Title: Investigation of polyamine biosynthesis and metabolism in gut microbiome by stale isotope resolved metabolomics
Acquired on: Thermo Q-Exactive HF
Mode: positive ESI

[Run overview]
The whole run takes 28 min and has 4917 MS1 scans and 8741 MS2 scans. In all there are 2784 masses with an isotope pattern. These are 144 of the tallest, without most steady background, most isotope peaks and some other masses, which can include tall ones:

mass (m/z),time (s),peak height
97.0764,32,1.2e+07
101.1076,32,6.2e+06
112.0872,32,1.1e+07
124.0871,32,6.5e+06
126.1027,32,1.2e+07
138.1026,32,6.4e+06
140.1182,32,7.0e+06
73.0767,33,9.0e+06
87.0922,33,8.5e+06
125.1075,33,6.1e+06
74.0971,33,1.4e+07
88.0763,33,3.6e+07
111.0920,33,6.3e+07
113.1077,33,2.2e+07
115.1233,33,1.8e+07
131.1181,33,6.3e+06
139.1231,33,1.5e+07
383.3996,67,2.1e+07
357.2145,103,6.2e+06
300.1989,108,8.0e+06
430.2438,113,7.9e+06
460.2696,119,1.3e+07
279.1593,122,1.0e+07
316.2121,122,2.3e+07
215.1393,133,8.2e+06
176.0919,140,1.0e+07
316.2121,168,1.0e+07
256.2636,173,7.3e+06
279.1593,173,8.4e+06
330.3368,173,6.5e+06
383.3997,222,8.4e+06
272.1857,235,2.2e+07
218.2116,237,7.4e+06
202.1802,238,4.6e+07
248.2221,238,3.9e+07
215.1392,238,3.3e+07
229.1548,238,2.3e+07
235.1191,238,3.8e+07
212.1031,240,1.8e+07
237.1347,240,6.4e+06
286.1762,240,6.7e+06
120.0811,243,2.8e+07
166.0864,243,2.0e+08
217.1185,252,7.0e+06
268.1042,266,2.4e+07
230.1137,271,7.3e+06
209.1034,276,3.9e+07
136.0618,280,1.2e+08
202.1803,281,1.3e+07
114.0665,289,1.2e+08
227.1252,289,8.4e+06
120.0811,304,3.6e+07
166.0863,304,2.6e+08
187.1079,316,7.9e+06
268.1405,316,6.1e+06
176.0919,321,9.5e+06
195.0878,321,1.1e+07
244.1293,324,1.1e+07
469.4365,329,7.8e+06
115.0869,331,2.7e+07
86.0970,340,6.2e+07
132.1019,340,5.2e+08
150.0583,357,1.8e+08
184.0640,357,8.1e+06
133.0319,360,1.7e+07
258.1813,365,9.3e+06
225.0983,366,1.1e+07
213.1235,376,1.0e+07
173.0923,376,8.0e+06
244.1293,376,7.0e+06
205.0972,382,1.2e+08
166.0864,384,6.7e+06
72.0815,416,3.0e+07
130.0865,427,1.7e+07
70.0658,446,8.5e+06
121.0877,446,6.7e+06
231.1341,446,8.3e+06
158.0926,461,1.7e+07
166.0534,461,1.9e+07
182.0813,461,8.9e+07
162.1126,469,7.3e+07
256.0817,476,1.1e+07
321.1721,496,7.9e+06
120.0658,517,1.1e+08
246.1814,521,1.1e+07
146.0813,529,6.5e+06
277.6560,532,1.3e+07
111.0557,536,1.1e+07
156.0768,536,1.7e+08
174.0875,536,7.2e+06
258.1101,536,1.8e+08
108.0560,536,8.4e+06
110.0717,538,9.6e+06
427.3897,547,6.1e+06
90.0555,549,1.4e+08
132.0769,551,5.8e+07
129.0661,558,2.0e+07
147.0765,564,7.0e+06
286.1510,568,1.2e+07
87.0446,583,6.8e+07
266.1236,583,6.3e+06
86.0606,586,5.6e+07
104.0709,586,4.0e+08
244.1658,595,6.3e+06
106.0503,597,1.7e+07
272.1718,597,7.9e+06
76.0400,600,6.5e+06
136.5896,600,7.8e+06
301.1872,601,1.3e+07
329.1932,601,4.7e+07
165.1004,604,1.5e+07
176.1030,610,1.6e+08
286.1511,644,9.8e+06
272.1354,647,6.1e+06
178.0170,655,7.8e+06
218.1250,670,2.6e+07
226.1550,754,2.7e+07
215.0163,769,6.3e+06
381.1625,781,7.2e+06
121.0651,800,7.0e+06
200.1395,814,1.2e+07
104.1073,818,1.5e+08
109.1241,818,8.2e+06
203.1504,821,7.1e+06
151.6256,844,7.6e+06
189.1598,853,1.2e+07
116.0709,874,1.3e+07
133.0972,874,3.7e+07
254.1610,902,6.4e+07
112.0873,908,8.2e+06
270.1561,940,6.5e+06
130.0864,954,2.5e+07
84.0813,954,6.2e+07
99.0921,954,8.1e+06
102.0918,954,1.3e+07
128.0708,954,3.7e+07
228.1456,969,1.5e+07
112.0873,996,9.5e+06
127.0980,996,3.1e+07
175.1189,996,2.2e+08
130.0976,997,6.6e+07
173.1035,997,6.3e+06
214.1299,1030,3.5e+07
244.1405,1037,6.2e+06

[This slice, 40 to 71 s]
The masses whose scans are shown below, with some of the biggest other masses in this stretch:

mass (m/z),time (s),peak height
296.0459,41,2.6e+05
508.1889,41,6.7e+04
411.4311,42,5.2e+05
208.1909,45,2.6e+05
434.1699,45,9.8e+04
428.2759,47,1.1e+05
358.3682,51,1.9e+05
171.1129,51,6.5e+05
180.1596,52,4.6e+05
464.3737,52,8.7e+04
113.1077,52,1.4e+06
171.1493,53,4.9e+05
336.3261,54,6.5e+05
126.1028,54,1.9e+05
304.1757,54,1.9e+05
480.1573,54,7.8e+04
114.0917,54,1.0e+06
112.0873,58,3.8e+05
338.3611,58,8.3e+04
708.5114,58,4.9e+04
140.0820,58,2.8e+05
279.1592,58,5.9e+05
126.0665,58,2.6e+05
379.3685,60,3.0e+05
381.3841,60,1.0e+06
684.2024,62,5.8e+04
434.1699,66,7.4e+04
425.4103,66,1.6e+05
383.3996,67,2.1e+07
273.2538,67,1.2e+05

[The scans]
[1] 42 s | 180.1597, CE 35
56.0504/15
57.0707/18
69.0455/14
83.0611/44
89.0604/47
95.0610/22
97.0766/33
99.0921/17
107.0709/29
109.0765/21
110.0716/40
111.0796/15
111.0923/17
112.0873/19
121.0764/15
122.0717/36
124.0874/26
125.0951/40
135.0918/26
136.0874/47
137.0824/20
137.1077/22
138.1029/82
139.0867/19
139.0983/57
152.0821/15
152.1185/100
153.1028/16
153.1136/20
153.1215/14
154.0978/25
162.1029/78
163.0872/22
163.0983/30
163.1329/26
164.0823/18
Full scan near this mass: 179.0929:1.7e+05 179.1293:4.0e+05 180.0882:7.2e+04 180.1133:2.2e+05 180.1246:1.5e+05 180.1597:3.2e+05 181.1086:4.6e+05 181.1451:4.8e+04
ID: Ion formula probably C8H22NO3+. A better scan would help confirm this. The spectrum may be mixed.

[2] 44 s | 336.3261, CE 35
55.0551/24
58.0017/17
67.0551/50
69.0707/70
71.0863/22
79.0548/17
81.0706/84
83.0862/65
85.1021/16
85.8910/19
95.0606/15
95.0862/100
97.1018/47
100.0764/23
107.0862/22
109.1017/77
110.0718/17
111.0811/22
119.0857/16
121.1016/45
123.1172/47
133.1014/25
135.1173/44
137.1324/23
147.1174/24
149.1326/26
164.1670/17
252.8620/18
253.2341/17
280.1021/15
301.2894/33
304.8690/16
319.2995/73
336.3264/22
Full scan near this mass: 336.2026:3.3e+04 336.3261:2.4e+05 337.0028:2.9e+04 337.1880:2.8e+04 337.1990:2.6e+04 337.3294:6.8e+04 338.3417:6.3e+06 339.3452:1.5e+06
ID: A weak lead: FA 22:2 amide, C22H41NO, [M+H]+.
Peak assignments:
  55.0551 C4H7+
  67.0551 C5H7+
  69.0707 C5H9+
  71.0863 C5H11+
  79.0548 C6H7+
  81.0706 C6H9+
  83.0862 C6H11+
  85.1021 C6H13+
  95.0862 C7H11+
  97.1018 C7H13+
  100.0764 C5H10NO+
  107.0862 C8H11+
  109.1017 C8H13+
  111.0811 C7H11O+
  119.0857 C9H11+
  121.1016 C9H13+
  123.1172 C9H15+
  133.1014 C10H13+
  135.1173 C10H15+
  137.1324 C10H17+
  147.1174 C11H15+
  149.1326 C11H17+
  301.2894 C22H37+ (loss of H2O + NH3)
  336.3264 C22H42NO+ precursor

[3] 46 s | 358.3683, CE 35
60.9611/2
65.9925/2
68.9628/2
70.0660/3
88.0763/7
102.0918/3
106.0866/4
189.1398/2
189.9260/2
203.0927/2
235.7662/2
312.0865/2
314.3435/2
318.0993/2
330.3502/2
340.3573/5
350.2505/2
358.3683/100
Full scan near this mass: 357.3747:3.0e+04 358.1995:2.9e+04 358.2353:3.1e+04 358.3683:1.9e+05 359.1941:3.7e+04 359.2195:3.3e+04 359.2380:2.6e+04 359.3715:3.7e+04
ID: The ion is C22H48NO2+.

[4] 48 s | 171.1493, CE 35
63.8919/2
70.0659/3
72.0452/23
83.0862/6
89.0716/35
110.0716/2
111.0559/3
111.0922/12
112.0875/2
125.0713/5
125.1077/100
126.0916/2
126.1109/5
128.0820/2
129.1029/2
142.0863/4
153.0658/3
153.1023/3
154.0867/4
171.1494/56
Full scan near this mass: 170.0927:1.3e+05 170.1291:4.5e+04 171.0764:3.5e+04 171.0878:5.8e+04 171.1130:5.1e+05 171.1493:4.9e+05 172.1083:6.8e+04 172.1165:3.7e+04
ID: C9H19N2O+; most likely C9H18N2O as [M+H]+. No structure assigned. The spectrum may be mixed.
Peak assignments:
  72.0452 C3H6NO+ (loss of C6H13N)
  83.0862 C6H11+ (loss of C3H8N2O)
  89.0716 C3H9N2O+ (loss of C6H10)
  111.0922 C6H11N2+ (loss of C3H8O)
  125.1077 C7H13N2+ (loss of C2H6O)
  171.1494 C9H19N2O+ precursor

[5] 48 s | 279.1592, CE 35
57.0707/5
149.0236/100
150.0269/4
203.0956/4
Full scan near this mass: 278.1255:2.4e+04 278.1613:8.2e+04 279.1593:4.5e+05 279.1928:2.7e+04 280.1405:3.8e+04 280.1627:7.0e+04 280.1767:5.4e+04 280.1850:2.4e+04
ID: C16H23O4+; most likely C16H22O4 as [M+H]+. No structure assigned. Likely class: Benzene and substituted derivatives.
Peak assignments:
  57.0707 C4H9+
  149.0236 C8H5O3+

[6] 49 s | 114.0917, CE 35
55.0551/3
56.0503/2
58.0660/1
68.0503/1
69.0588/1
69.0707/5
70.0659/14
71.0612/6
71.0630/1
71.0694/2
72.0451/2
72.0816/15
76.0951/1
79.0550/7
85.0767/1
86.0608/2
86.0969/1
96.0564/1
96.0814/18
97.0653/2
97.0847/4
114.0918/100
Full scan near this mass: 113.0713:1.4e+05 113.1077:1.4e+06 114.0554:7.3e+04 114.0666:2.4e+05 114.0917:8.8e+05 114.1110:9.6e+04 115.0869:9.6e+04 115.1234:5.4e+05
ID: C6H12NO+; most likely C6H11NO as [M+H]+. No structure assigned.
Ranked candidates for C6H11NO [M+H]+:
  Caprolactam, OC1=NCCCCC1 (7%)
  3-iminohexan-2-one, CCCC(=N)C(C)=O (7%)
  1-imino-4-methylpentan-2-one, CC(C)CC(=O)C=N (3%)
  other (83%)
Peak assignments:
  55.0551 C4H7+ (loss of C2H5NO)
  56.0503 C3H6N+ (loss of C3H6O)
  58.0660 C3H8N+ (loss of C3H4O)
  68.0503 C4H6N+ (loss of C2H6O)
  69.0707 C5H9+ (loss of CH3NO)
  70.0659 C4H8N+ (loss of C2H4O)
  72.0451 C3H6NO+ (loss of C3H6)
  72.0816 C4H10N+ (loss of C2H2O)
  79.0550 C6H7+ (loss of H2O + NH3)
  86.0608 C4H8NO+ (loss of C2H4)
  86.0969 C5H12N+ (loss of CO)
  96.0814 C6H10N+ (loss of H2O)
  97.0653 C6H9O+ (loss of NH3)
  114.0918 C6H12NO+ precursor

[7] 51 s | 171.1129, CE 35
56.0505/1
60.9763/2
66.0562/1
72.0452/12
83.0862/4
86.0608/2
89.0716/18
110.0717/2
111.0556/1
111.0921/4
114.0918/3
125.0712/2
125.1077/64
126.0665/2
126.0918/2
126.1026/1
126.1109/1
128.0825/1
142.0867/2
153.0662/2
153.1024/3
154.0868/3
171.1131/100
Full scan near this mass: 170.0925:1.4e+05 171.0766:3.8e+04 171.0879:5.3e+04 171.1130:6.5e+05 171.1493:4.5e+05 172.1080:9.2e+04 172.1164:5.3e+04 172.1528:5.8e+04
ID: The ion is C8H15N2O2+.
Peak assignments:
  72.0452 C3H6NO+ (loss of C5H9NO)
  83.0862 C6H11+ (loss of C2H4N2O2)
  89.0716 C3H9N2O+ (loss of C5H6O)
  111.0921 C6H11N2+ (loss of C2H4O2)
  125.1077 C7H13N2+ (loss of CH2O2)
  153.1024 C8H13N2O+ (loss of H2O)
  154.0868 C8H12NO2+ (loss of NH3)
  171.1131 C8H15N2O2+ precursor

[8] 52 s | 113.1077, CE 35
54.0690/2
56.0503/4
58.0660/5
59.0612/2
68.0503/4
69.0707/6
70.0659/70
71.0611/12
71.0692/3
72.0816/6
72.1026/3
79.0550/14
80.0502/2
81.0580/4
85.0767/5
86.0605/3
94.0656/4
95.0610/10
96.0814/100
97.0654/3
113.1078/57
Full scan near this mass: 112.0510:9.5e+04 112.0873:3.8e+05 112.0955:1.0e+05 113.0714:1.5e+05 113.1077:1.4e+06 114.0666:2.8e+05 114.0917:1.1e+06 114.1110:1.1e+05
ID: C6H13N2+; most likely C6H12N2 as [M+H]+. No structure assigned.
Peak assignments:
  58.0660 C3H8N+ (loss of C3H5N)
  68.0503 C4H6N+ (loss of C2H7N)
  69.0707 C5H9+ (loss of CH4N2)
  70.0659 C4H8N+ (loss of C2H5N)
  71.0611 C3H7N2+ (loss of C3H6)
  72.0816 C4H10N+ (loss of C2H3N)
  85.0767 C4H9N2+ (loss of C2H4)
  96.0814 C6H10N+ (loss of NH3)
  113.1078 C6H13N2+ precursor

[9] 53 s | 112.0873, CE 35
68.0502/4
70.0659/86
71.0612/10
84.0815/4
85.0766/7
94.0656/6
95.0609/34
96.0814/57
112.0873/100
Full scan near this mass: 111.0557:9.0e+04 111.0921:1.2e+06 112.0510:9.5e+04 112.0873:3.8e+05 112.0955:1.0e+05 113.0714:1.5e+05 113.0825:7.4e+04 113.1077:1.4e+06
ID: Mass differences fit NH3 to 95.0609. Small ions: 95.0609 C5H7N2+, 85.0766 C4H9N2+, 70.0659 C4H8N+.

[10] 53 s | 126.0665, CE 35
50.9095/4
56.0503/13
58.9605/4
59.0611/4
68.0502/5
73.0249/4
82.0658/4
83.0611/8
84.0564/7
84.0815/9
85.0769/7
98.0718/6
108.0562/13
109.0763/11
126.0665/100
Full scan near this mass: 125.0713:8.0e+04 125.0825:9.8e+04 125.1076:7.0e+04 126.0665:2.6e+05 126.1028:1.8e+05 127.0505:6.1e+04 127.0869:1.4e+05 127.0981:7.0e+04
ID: C5H8N3O+; most likely C5H7N3O as [M+H]+. No structure assigned.
Ranked candidates for C5H7N3O [M+H]+:
  1-(2-amino-1H-imidazol-5-yl)ethanone, CC(=O)c1cnc(N)[nH]1 (13%)
  N-(1H-imidazol-5-yl)acetamide, CC(=O)Nc1cnc[nH]1 (5%)
  other (82%)
Peak assignments:
  56.0503 C3H6N+ (loss of C2H2N2O)
  59.0611 C2H7N2+ (loss of C3HNO)
  68.0502 C4H6N+ (loss of CH2N2O)
  83.0611 C4H7N2+ (loss of HNCO)
  84.0564 C3H6N3+ (loss of C2H2O)
  98.0718 C4H8N3+ (loss of CO)
  108.0562 C5H6N3+ (loss of H2O)
  126.0665 C5H8N3O+ precursor

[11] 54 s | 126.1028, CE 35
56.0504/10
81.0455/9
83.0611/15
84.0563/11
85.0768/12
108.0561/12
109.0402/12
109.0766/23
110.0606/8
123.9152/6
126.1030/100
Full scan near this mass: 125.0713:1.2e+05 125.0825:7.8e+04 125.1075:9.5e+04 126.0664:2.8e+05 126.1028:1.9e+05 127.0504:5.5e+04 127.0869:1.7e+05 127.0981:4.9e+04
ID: The ion is C6H12N3+.
Peak assignments:
  56.0504 C3H6N+ (loss of C3H6N2)
  81.0455 C4H5N2+ (loss of C2H7N)
  83.0611 C4H7N2+ (loss of C2H5N)
  84.0563 C3H6N3+ (loss of C3H6)
  85.0768 C4H9N2+ (loss of C2H3N)
  109.0766 C6H9N2+ (loss of NH3)
  126.1030 C6H12N3+ precursor

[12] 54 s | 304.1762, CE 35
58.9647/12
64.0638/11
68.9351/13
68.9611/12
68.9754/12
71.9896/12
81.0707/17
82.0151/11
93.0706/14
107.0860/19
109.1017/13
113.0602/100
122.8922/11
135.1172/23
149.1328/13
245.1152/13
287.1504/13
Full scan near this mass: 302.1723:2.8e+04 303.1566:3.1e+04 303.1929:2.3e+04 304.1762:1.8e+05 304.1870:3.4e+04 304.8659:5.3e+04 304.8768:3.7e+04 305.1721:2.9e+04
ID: Mass differences fit NH3 to 287.1504. Tentative formulas, best first: C14H26NO6+, score 0.50. Under C14H26NO6+: assigned ions: 287.1504 C14H23O6+, 149.1328 C11H17+, 135.1172 C10H15+, 113.0602 C6H9O2+, 109.1017 C8H13+, 107.0860 C8H11+, 93.0706 C7H9+, 81.0707 C6H9+.

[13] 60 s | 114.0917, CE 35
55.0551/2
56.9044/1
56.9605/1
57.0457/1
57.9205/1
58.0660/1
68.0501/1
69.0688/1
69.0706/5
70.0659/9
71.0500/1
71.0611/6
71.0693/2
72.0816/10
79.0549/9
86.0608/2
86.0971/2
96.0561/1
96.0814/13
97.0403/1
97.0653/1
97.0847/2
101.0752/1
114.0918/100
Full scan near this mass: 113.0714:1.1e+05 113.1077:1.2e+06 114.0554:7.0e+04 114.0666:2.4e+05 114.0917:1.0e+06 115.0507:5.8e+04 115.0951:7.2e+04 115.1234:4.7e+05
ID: The ion is C6H12NO+.
Peak assignments:
  55.0551 C4H7+ (loss of C2H5NO)
  58.0660 C3H8N+ (loss of C3H4O)
  68.0501 C4H6N+ (loss of C2H6O)
  69.0706 C5H9+ (loss of CH3NO)
  70.0659 C4H8N+ (loss of C2H4O)
  71.0500 C4H7O+ (loss of C2H5N)
  72.0816 C4H10N+ (loss of C2H2O)
  79.0549 C6H7+ (loss of H2O + NH3)
  86.0608 C4H8NO+ (loss of C2H4)
  86.0971 C5H12N+ (loss of CO)
  96.0814 C6H10N+ (loss of H2O)
  97.0653 C6H9O+ (loss of NH3)
  114.0918 C6H12NO+ precursor

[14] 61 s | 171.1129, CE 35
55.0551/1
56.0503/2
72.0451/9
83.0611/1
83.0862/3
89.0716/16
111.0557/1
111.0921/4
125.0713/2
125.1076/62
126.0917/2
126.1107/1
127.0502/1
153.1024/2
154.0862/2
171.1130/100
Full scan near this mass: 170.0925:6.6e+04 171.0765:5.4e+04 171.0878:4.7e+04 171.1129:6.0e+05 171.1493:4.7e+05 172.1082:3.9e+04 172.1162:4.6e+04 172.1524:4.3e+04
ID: The ion is C8H15N2O2+.
Peak assignments:
  72.0451 C3H6NO+ (loss of C5H9NO)
  83.0862 C6H11+ (loss of C2H4N2O2)
  89.0716 C3H9N2O+ (loss of C5H6O)
  111.0921 C6H11N2+ (loss of C2H4O2)
  125.1076 C7H13N2+ (loss of CH2O2)
  171.1130 C8H15N2O2+ precursor

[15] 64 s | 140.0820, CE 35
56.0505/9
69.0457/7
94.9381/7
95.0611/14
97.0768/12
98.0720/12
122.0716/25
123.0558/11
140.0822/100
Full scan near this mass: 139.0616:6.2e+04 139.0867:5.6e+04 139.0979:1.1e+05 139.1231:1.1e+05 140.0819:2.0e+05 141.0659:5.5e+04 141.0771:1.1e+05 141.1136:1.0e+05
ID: The ion is C6H10N3O+.
Peak assignments:
  56.0505 C3H6N+ (loss of C3H4N2O)
  69.0457 C3H5N2+ (loss of C3H5NO)
  95.0611 C5H7N2+ (loss of CH3NO)
  97.0768 C5H9N2+ (loss of HNCO)
  98.0720 C4H8N3+ (loss of C2H2O)
  122.0716 C6H8N3+ (loss of H2O)
  123.0558 C6H7N2O+ (loss of NH3)
  140.0822 C6H10N3O+ precursor

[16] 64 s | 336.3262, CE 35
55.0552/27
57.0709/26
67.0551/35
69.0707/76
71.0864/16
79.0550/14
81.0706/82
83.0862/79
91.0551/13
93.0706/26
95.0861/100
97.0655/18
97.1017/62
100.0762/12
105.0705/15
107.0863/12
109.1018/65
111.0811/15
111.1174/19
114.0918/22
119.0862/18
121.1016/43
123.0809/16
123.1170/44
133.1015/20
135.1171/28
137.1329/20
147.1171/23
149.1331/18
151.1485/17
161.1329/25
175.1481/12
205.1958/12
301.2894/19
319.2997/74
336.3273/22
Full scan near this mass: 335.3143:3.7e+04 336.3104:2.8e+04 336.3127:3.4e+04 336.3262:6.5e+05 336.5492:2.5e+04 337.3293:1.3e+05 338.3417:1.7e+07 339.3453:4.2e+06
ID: A weak lead: FA 22:2 amide, C22H41NO, [M+H]+.
Peak assignments:
  55.0552 C4H7+
  57.0709 C4H9+
  67.0551 C5H7+
  69.0707 C5H9+
  71.0864 C5H11+
  79.0550 C6H7+
  81.0706 C6H9+
  83.0862 C6H11+
  91.0551 C7H7+
  93.0706 C7H9+
  95.0861 C7H11+
  97.0655 C6H9O+
  97.1017 C7H13+
  100.0762 C5H10NO+
  105.0705 C8H9+
  107.0863 C8H11+
  109.1018 C8H13+
  111.0811 C7H11O+
  111.1174 C8H15+
  114.0918 C6H12NO+
  119.0862 C9H11+
  121.1016 C9H13+
  123.0809 C8H11O+
  123.1170 C9H15+
  133.1015 C10H13+
  135.1171 C10H15+
  137.1329 C10H17+
  147.1171 C11H15+
  149.1331 C11H17+
  151.1485 C11H19+
  161.1329 C12H17+
  175.1481 C13H19+
  205.1958 C15H25+
  301.2894 C22H37+ (loss of H2O + NH3)
  319.2997 C22H39O+ (loss of NH3)
  336.3273 C22H42NO+ precursor

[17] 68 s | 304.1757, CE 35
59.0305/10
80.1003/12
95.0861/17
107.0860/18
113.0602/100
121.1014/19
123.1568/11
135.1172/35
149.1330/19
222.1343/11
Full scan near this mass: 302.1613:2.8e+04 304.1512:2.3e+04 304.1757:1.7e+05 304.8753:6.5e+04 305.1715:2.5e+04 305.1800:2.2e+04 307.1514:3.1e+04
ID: Tentatively C=C(C)C(=O)OCCOCCOCCOC(=O)C(=C)C (C14H22O6, [M+NH4]+).
Ranked candidates for C14H22O6 [M+NH4]+:
  C=C(C)C(=O)OCCOCCOCCOC(=O)C(=C)C (63%)
  other (37%)
Peak assignments:
  95.0861 C7H11+
  107.0860 C8H11+
  113.0602 C6H9O2+
  121.1014 C9H13+
  135.1172 C10H15+
  149.1330 C11H17+
  222.1343 C9H20NO5+ (loss of C5H6O)

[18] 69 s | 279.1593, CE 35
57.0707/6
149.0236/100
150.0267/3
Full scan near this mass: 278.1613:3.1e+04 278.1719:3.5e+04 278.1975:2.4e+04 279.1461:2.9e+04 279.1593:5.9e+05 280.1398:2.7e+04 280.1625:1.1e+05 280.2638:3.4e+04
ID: C16H23O4+; most likely C16H22O4 as [M+H]+. No structure assigned. Likely class: Benzene and substituted derivatives.
Peak assignments:
  57.0707 C4H9+
  149.0236 C8H5O3+

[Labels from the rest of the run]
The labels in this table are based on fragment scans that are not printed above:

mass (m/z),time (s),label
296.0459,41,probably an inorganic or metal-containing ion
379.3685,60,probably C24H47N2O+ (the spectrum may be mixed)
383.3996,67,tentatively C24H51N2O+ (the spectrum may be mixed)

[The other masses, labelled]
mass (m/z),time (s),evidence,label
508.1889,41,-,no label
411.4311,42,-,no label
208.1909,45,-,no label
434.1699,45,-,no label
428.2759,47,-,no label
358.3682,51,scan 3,probably C22H48NO2+
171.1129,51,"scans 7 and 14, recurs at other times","C8H15N2O2+ (perhaps background, or a peak's tail)"
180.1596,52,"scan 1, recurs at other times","tentatively C8H22NO3+ (the spectrum may be mixed) (perhaps background, or a peak's tail)"
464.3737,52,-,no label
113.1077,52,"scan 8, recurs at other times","probably C6H12N2 [M+H]+ (perhaps background, or a peak's tail)"
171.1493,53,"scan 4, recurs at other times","probably C9H18N2O [M+H]+ (the spectrum may be mixed) (perhaps background, or a peak's tail)"
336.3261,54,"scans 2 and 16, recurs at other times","tentatively FA 22:2 amide, C22H41NO [M+H]+, usually a lab contaminant (perhaps background, or a peak's tail)"
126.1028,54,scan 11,C6H12N3+
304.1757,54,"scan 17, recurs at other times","tentatively C=C(C)C(=O)OCCOCCOCCOC(=O)C(=C)C, C14H22O6 [M+NH4]+, usually a lab contaminant (perhaps background, or a peak's tail)"
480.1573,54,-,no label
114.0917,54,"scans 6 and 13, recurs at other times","probably C6H11NO [M+H]+ (perhaps background, or a peak's tail)"
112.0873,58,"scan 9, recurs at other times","no label (perhaps background, or a peak's tail)"
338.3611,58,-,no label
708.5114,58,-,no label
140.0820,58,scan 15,C6H10N3O+
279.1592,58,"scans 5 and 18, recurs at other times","probably C16H22O4 [M+H]+ (perhaps background, or a peak's tail)"
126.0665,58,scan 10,probably C5H7N3O [M+H]+
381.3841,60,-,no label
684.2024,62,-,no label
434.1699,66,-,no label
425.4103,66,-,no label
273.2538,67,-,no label